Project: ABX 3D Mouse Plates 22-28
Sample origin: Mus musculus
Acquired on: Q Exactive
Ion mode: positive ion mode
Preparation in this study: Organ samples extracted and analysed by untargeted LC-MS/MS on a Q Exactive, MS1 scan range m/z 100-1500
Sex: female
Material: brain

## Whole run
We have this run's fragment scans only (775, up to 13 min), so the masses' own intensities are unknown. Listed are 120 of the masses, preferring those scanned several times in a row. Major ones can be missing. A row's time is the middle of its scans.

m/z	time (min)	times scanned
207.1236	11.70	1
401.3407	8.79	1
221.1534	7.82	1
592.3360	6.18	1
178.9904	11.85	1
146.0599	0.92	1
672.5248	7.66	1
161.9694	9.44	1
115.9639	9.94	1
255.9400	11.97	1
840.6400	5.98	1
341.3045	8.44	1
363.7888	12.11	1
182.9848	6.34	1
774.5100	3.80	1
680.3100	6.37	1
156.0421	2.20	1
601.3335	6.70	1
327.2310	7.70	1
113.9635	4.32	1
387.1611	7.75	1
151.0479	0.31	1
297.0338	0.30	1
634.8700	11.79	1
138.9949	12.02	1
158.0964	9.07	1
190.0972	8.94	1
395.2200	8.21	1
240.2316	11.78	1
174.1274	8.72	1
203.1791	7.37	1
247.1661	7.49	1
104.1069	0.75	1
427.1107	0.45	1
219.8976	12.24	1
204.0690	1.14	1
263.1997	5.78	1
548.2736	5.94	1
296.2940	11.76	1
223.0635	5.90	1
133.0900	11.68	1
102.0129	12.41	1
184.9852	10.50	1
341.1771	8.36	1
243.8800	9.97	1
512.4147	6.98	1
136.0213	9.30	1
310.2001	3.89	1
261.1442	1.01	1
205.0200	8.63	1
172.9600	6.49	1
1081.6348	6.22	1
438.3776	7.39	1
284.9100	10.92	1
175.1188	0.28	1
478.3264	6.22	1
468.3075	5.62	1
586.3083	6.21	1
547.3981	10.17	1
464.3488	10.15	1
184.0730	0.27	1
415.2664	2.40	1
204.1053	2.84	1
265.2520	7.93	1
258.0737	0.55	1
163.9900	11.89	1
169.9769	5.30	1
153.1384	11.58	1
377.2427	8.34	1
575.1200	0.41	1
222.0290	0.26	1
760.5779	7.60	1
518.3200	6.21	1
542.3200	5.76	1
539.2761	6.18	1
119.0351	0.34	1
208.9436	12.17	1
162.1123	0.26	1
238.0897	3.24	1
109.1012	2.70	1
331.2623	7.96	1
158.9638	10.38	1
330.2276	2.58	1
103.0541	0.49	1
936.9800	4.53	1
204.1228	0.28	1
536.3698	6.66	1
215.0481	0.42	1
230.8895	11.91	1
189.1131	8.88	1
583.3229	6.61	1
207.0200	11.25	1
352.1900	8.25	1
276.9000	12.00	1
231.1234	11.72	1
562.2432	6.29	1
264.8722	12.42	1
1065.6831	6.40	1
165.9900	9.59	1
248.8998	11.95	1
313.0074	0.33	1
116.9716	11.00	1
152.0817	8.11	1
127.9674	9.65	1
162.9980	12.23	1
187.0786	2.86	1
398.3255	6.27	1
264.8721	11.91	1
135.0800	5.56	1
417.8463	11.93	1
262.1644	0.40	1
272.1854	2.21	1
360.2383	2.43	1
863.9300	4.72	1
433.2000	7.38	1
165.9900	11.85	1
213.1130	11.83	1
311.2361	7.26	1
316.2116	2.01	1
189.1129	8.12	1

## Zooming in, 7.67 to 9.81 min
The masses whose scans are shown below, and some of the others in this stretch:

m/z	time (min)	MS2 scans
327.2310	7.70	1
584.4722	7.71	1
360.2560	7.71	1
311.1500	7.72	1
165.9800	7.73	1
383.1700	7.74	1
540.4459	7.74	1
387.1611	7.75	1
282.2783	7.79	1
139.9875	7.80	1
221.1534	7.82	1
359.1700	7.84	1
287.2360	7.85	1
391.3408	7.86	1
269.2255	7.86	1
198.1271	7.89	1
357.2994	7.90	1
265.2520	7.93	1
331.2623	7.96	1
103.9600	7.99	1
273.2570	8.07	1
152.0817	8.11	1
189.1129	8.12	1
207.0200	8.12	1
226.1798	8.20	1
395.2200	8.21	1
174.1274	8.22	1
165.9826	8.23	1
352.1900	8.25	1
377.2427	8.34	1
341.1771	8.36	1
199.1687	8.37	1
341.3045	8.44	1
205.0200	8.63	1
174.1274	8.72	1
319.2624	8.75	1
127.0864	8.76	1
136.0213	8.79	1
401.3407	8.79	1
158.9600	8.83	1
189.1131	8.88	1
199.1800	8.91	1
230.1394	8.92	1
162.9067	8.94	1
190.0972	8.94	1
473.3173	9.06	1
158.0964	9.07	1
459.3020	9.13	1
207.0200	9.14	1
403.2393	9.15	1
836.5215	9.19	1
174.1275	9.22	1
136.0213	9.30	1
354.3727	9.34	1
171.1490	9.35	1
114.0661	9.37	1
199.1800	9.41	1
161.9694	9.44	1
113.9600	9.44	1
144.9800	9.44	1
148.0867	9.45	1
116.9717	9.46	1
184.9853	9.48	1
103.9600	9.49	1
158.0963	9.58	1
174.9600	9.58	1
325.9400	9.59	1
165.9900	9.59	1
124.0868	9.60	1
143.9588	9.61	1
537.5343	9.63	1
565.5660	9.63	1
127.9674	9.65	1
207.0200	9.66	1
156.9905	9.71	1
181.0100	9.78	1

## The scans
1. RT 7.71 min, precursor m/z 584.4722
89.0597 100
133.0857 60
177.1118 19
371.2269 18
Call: [M+NH4]+ of C30H62O9; a weak lead is CCCCCCCCCCCCCCOCCOCCOCCOCCOCCOCCOCCOCCO or something close to it. Estimated probability 0.60. Class: Organooxygen compounds.
Peak assignments:
89.0597: C4H9O2+
133.0857: C6H13O3+
177.1118: C8H17O4+
371.2269: C16H35O9+

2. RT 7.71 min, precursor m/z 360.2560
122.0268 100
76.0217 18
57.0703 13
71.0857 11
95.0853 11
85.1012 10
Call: [M+H]+ of C19H37NO3S; a weak lead is N-palmitoyl-cysteine, CCCCCCCCCCCCCCCC(=O)NC(CS)C(=O)O or something close to it. Estimated probability 0.70. Class: Carboxylic acids and derivatives.
Peak assignments:
57.0703: C4H9+
71.0857: C5H11+
76.0217: C2H6NS+
85.1012: C6H13+
95.0853: C7H11+
122.0268: C3H8NO2S+

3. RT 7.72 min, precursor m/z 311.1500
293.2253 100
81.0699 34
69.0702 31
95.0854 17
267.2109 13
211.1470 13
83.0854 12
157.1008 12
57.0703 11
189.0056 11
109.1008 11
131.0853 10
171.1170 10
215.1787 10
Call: Low-mass fragments fit 171.1170 C13H15+, 157.1008 C12H13+, 131.0853 C10H11+, 109.1008 C8H13+, 95.0854 C7H11+, 83.0854 C6H11+, 81.0699 C6H9+, 69.0702 C5H9+, 57.0703 C4H9+.

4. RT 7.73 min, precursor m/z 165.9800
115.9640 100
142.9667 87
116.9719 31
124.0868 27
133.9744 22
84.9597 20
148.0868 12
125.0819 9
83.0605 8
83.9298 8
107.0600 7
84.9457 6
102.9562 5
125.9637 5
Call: Likely inorganic or metal-containing ion. Estimated probability 0.80.

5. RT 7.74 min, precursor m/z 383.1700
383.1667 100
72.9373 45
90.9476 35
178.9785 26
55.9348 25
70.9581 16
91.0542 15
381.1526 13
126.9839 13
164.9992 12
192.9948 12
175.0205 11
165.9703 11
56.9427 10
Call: Reads as iron adduct ion (FeC13H33N3O6+). Estimated probability 0.82.

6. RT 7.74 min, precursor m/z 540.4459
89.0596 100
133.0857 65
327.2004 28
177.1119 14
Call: [M+NH4]+ of C28H58O8; a weak lead is CCCCCCCCCCCCCCOCCOCCOCCOCCOCCOCCOCCO or something close to it. Estimated probability 0.61. Class: Organooxygen compounds.
Peak assignments:
327.2004: C14H31O8+

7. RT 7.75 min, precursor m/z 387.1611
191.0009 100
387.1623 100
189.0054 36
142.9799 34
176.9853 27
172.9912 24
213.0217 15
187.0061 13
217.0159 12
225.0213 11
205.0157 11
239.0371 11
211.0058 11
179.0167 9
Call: Reads as calcium adduct ion (CaC16H31N2O4S+). Estimated probability 0.79.

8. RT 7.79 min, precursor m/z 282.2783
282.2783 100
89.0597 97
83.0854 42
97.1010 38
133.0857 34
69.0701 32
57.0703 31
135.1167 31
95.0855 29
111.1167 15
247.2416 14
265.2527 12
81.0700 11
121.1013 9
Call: Composition C18H36NO+; not identified further. Estimated probability 1.00. Class: Fatty Acyls.
Peak assignments:
57.0703: C4H9+
69.0701: C5H9+
81.0700: C6H9+
83.0854: C6H11+
95.0855: C7H11+
97.1010: C7H13+
111.1167: C8H15+
121.1013: C9H13+
135.1167: C10H15+
247.2416: C18H31+ (loss of H2O + NH3)
265.2527: C18H33O+ (loss of NH3)
282.2783: C18H36NO+ (precursor)

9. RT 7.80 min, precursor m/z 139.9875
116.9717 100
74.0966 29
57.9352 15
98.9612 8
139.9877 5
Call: Likely inorganic or metal-containing ion. A better scan would help confirm this. Estimated probability 0.78.

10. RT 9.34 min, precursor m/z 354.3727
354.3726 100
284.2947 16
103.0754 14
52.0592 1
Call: Likely amylamine-C18:0, CCCCCCCCCCCCCCCCCC(=O)NCCCCC or a close isomer (C23H47NO, [M+H]+). A better scan would help confirm this. Estimated probability 0.79.
Peak assignments:
284.2947: C18H38NO+ (loss of C5H10)
354.3726: C23H48NO+ (precursor)

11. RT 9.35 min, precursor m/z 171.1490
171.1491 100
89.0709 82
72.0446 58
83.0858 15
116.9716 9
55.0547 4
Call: Ion C9H19N2O+, likely [M+H]+ of C9H18N2O; structure open. Estimated probability 0.89.
Peak assignments:
55.0547: C4H7+
72.0446: C3H6NO+ (loss of C6H13N)
83.0858: C6H11+ (loss of C3H8N2O)
89.0709: C3H9N2O+ (loss of C6H10)
171.1491: C9H19N2O+ (precursor)
Candidates for C9H18N2O [M+H]+, with the chance of each:
3-Cyclohexyl-1,1-dimethylurea, CN(C)C(=O)NC1CCCCC1, p=19%
not listed, p=81%

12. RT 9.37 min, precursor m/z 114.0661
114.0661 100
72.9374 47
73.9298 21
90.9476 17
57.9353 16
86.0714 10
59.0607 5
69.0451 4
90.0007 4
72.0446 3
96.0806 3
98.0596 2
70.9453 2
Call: Composition C4H8N3O+; not identified further.

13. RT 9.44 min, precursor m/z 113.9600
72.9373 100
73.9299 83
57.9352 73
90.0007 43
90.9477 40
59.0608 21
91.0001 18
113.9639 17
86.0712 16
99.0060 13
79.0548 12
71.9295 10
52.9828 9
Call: Likely inorganic or metal-containing ion. A better scan would help confirm this. Estimated probability 0.75.

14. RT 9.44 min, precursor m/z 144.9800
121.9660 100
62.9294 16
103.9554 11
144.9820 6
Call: Likely inorganic or metal-containing ion. A better scan would help confirm this. Estimated probability 0.78.

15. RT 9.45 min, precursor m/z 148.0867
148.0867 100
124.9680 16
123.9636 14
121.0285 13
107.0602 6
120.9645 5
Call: Composition C8H10N3+; not identified further. A better scan would help confirm this.

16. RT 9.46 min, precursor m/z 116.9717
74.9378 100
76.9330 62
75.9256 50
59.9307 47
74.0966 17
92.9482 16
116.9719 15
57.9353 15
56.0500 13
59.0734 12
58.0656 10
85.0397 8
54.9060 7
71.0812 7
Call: Likely inorganic or metal-containing ion. Estimated probability 0.80.

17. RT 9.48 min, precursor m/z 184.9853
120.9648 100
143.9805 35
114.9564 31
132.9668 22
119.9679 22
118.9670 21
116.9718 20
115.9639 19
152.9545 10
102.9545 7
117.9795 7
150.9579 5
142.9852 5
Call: Likely inorganic or metal-containing ion. Estimated probability 0.80.

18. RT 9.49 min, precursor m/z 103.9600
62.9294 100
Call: Likely inorganic or metal-containing ion. A better scan would help confirm this. Estimated probability 0.78.

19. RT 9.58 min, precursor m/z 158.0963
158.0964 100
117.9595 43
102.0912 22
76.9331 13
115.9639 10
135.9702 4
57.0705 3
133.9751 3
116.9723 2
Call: Likely inorganic or metal-containing ion. Estimated probability 0.80.

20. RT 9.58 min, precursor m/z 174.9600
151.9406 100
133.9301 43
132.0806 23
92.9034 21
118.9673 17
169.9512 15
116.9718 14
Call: Likely inorganic or metal-containing ion. Estimated probability 0.80.

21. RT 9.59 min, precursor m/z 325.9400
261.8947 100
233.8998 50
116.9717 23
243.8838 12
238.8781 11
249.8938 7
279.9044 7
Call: Likely inorganic or metal-containing ion. Estimated probability 0.80.

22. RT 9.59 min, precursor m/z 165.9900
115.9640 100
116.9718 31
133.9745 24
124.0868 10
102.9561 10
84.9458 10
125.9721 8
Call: Likely inorganic or metal-containing ion. Estimated probability 0.80.

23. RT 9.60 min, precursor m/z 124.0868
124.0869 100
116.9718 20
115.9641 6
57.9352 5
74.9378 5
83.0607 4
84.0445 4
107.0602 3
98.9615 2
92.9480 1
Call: Likely inorganic or metal-containing ion. Estimated probability 0.80.

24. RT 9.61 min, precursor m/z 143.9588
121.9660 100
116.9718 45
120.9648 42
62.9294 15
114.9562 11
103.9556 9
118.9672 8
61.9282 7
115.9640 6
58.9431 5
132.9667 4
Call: Likely inorganic or metal-containing ion. Estimated probability 0.80.

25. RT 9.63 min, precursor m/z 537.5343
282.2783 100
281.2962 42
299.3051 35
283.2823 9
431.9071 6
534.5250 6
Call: [M+H]+ of C34H68N2O2; a weak lead is N-[2-(hexadecanoylamino)ethyl]hexadecanamide, CCCCCCCCCCCCCCCC(=O)NCCNC(=O)CCCCCCCCCCCCCCC or something close to it. Estimated probability 0.68. Class: Fatty Acyls.
Peak assignments:
282.2783: C18H36NO+
299.3051: C18H39N2O+

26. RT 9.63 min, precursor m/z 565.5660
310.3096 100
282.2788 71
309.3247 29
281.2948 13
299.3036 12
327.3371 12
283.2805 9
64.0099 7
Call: Likely N-[2-(hexadecanoylamino)ethyl]octadecanamide, CCCCCCCCCCCCCCCCCC(=O)NCCNC(=O)CCCCCCCCCCCCCCC or a close isomer (C36H72N2O2, [M+H]+). Estimated probability 0.73.
Peak assignments:
281.2948: C18H37N2+
282.2788: C18H36NO+
310.3096: C20H40NO+
327.3371: C20H43N2O+

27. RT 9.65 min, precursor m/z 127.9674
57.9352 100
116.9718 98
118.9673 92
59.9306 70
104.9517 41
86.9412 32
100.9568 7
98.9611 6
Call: Likely inorganic or metal-containing ion. Estimated probability 0.80.

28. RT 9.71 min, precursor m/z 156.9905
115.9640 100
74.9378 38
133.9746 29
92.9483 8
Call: Likely inorganic or metal-containing ion. Estimated probability 0.80.

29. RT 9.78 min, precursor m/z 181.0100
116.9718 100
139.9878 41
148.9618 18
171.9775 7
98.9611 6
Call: Likely inorganic or metal-containing ion. Estimated probability 0.80.

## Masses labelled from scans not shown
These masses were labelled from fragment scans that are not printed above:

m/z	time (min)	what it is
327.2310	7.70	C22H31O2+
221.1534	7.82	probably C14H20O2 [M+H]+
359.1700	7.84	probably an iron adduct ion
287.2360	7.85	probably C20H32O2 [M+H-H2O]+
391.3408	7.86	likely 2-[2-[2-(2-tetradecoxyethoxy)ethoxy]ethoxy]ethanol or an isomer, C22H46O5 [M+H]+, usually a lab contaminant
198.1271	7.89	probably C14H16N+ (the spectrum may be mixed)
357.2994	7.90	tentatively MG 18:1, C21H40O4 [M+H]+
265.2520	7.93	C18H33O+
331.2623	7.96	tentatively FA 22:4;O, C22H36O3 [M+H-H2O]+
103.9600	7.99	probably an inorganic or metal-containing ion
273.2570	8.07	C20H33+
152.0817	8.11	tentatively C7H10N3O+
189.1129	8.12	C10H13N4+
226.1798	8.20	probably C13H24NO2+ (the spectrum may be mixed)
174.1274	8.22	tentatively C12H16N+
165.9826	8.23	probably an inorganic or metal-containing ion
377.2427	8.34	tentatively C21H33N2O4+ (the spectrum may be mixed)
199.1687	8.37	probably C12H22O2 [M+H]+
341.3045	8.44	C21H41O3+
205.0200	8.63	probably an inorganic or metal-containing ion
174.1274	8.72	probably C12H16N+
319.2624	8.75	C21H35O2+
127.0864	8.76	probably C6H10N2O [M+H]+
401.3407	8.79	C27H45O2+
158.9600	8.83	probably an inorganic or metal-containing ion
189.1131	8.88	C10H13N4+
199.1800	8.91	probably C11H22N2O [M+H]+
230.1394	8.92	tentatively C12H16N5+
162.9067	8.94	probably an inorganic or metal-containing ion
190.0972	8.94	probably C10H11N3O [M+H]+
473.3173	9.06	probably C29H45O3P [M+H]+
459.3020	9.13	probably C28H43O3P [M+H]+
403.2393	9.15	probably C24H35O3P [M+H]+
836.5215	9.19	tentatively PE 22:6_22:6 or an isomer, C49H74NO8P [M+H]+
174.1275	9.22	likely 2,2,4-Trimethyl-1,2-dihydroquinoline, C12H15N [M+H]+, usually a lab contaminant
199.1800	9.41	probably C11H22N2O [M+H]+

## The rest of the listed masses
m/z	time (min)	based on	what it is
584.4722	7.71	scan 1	tentatively CCCCCCCCCCCCCCOCCOCCOCCOCCOCCOCCOCCOCCO or an isomer, C30H62O9 [M+NH4]+, usually a lab contaminant
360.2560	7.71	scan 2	tentatively N-palmitoyl-cysteine or an isomer, C19H37NO3S [M+H]+
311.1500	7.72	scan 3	no label
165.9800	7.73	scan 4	probably an inorganic or metal-containing ion
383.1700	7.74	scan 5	probably an iron adduct ion
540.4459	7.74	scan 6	tentatively CCCCCCCCCCCCCCOCCOCCOCCOCCOCCOCCOCCO or an isomer, C28H58O8 [M+NH4]+, usually a lab contaminant
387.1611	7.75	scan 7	probably a calcium adduct ion
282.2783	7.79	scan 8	C18H36NO+
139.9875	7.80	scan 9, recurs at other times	probably an inorganic or metal-containing ion (perhaps background, or a peak's tail)
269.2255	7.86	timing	probably [M+H-2H2O]+ of the molecule that gives 287.2360 (C20H32O2)
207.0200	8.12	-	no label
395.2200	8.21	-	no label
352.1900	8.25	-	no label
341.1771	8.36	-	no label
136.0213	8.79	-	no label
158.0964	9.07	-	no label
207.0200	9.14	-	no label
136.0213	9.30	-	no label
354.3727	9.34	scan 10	likely amylamine-C18:0 or an isomer, C23H47NO [M+H]+
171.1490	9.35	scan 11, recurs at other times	probably C9H18N2O [M+H]+ (perhaps background, or a peak's tail)
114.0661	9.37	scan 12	probably C4H8N3O+
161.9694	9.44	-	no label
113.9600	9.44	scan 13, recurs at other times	probably an inorganic or metal-containing ion (perhaps background, or a peak's tail)
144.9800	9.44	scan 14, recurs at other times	probably an inorganic or metal-containing ion (perhaps background, or a peak's tail)
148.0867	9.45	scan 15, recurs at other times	probably C8H10N3+ (perhaps background, or a peak's tail)
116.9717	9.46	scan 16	probably an inorganic or metal-containing ion
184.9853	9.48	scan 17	probably an inorganic or metal-containing ion
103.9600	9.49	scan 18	probably an inorganic or metal-containing ion
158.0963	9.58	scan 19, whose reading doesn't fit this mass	no label
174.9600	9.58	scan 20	probably an inorganic or metal-containing ion
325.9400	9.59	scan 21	probably an inorganic or metal-containing ion
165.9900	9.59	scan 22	probably an inorganic or metal-containing ion
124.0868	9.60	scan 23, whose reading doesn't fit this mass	no label
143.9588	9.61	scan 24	probably an inorganic or metal-containing ion
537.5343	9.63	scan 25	tentatively N-[2-(hexadecanoylamino)ethyl]hexadecanamide or an isomer, C34H68N2O2 [M+H]+, usually a lab contaminant
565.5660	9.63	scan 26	likely N-[2-(hexadecanoylamino)ethyl]octadecanamide or an isomer, C36H72N2O2 [M+H]+, usually a lab contaminant
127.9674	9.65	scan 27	probably an inorganic or metal-containing ion
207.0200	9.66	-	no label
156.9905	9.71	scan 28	probably an inorganic or metal-containing ion
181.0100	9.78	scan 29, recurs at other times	probably an inorganic or metal-containing ion (perhaps background, or a peak's tail)

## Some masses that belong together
- At 7.85 min, 2 masses probably come from one molecule, C20H32O2: 287.2360 [M+H-H2O]+ and 269.2255 [M+H-2H2O]+.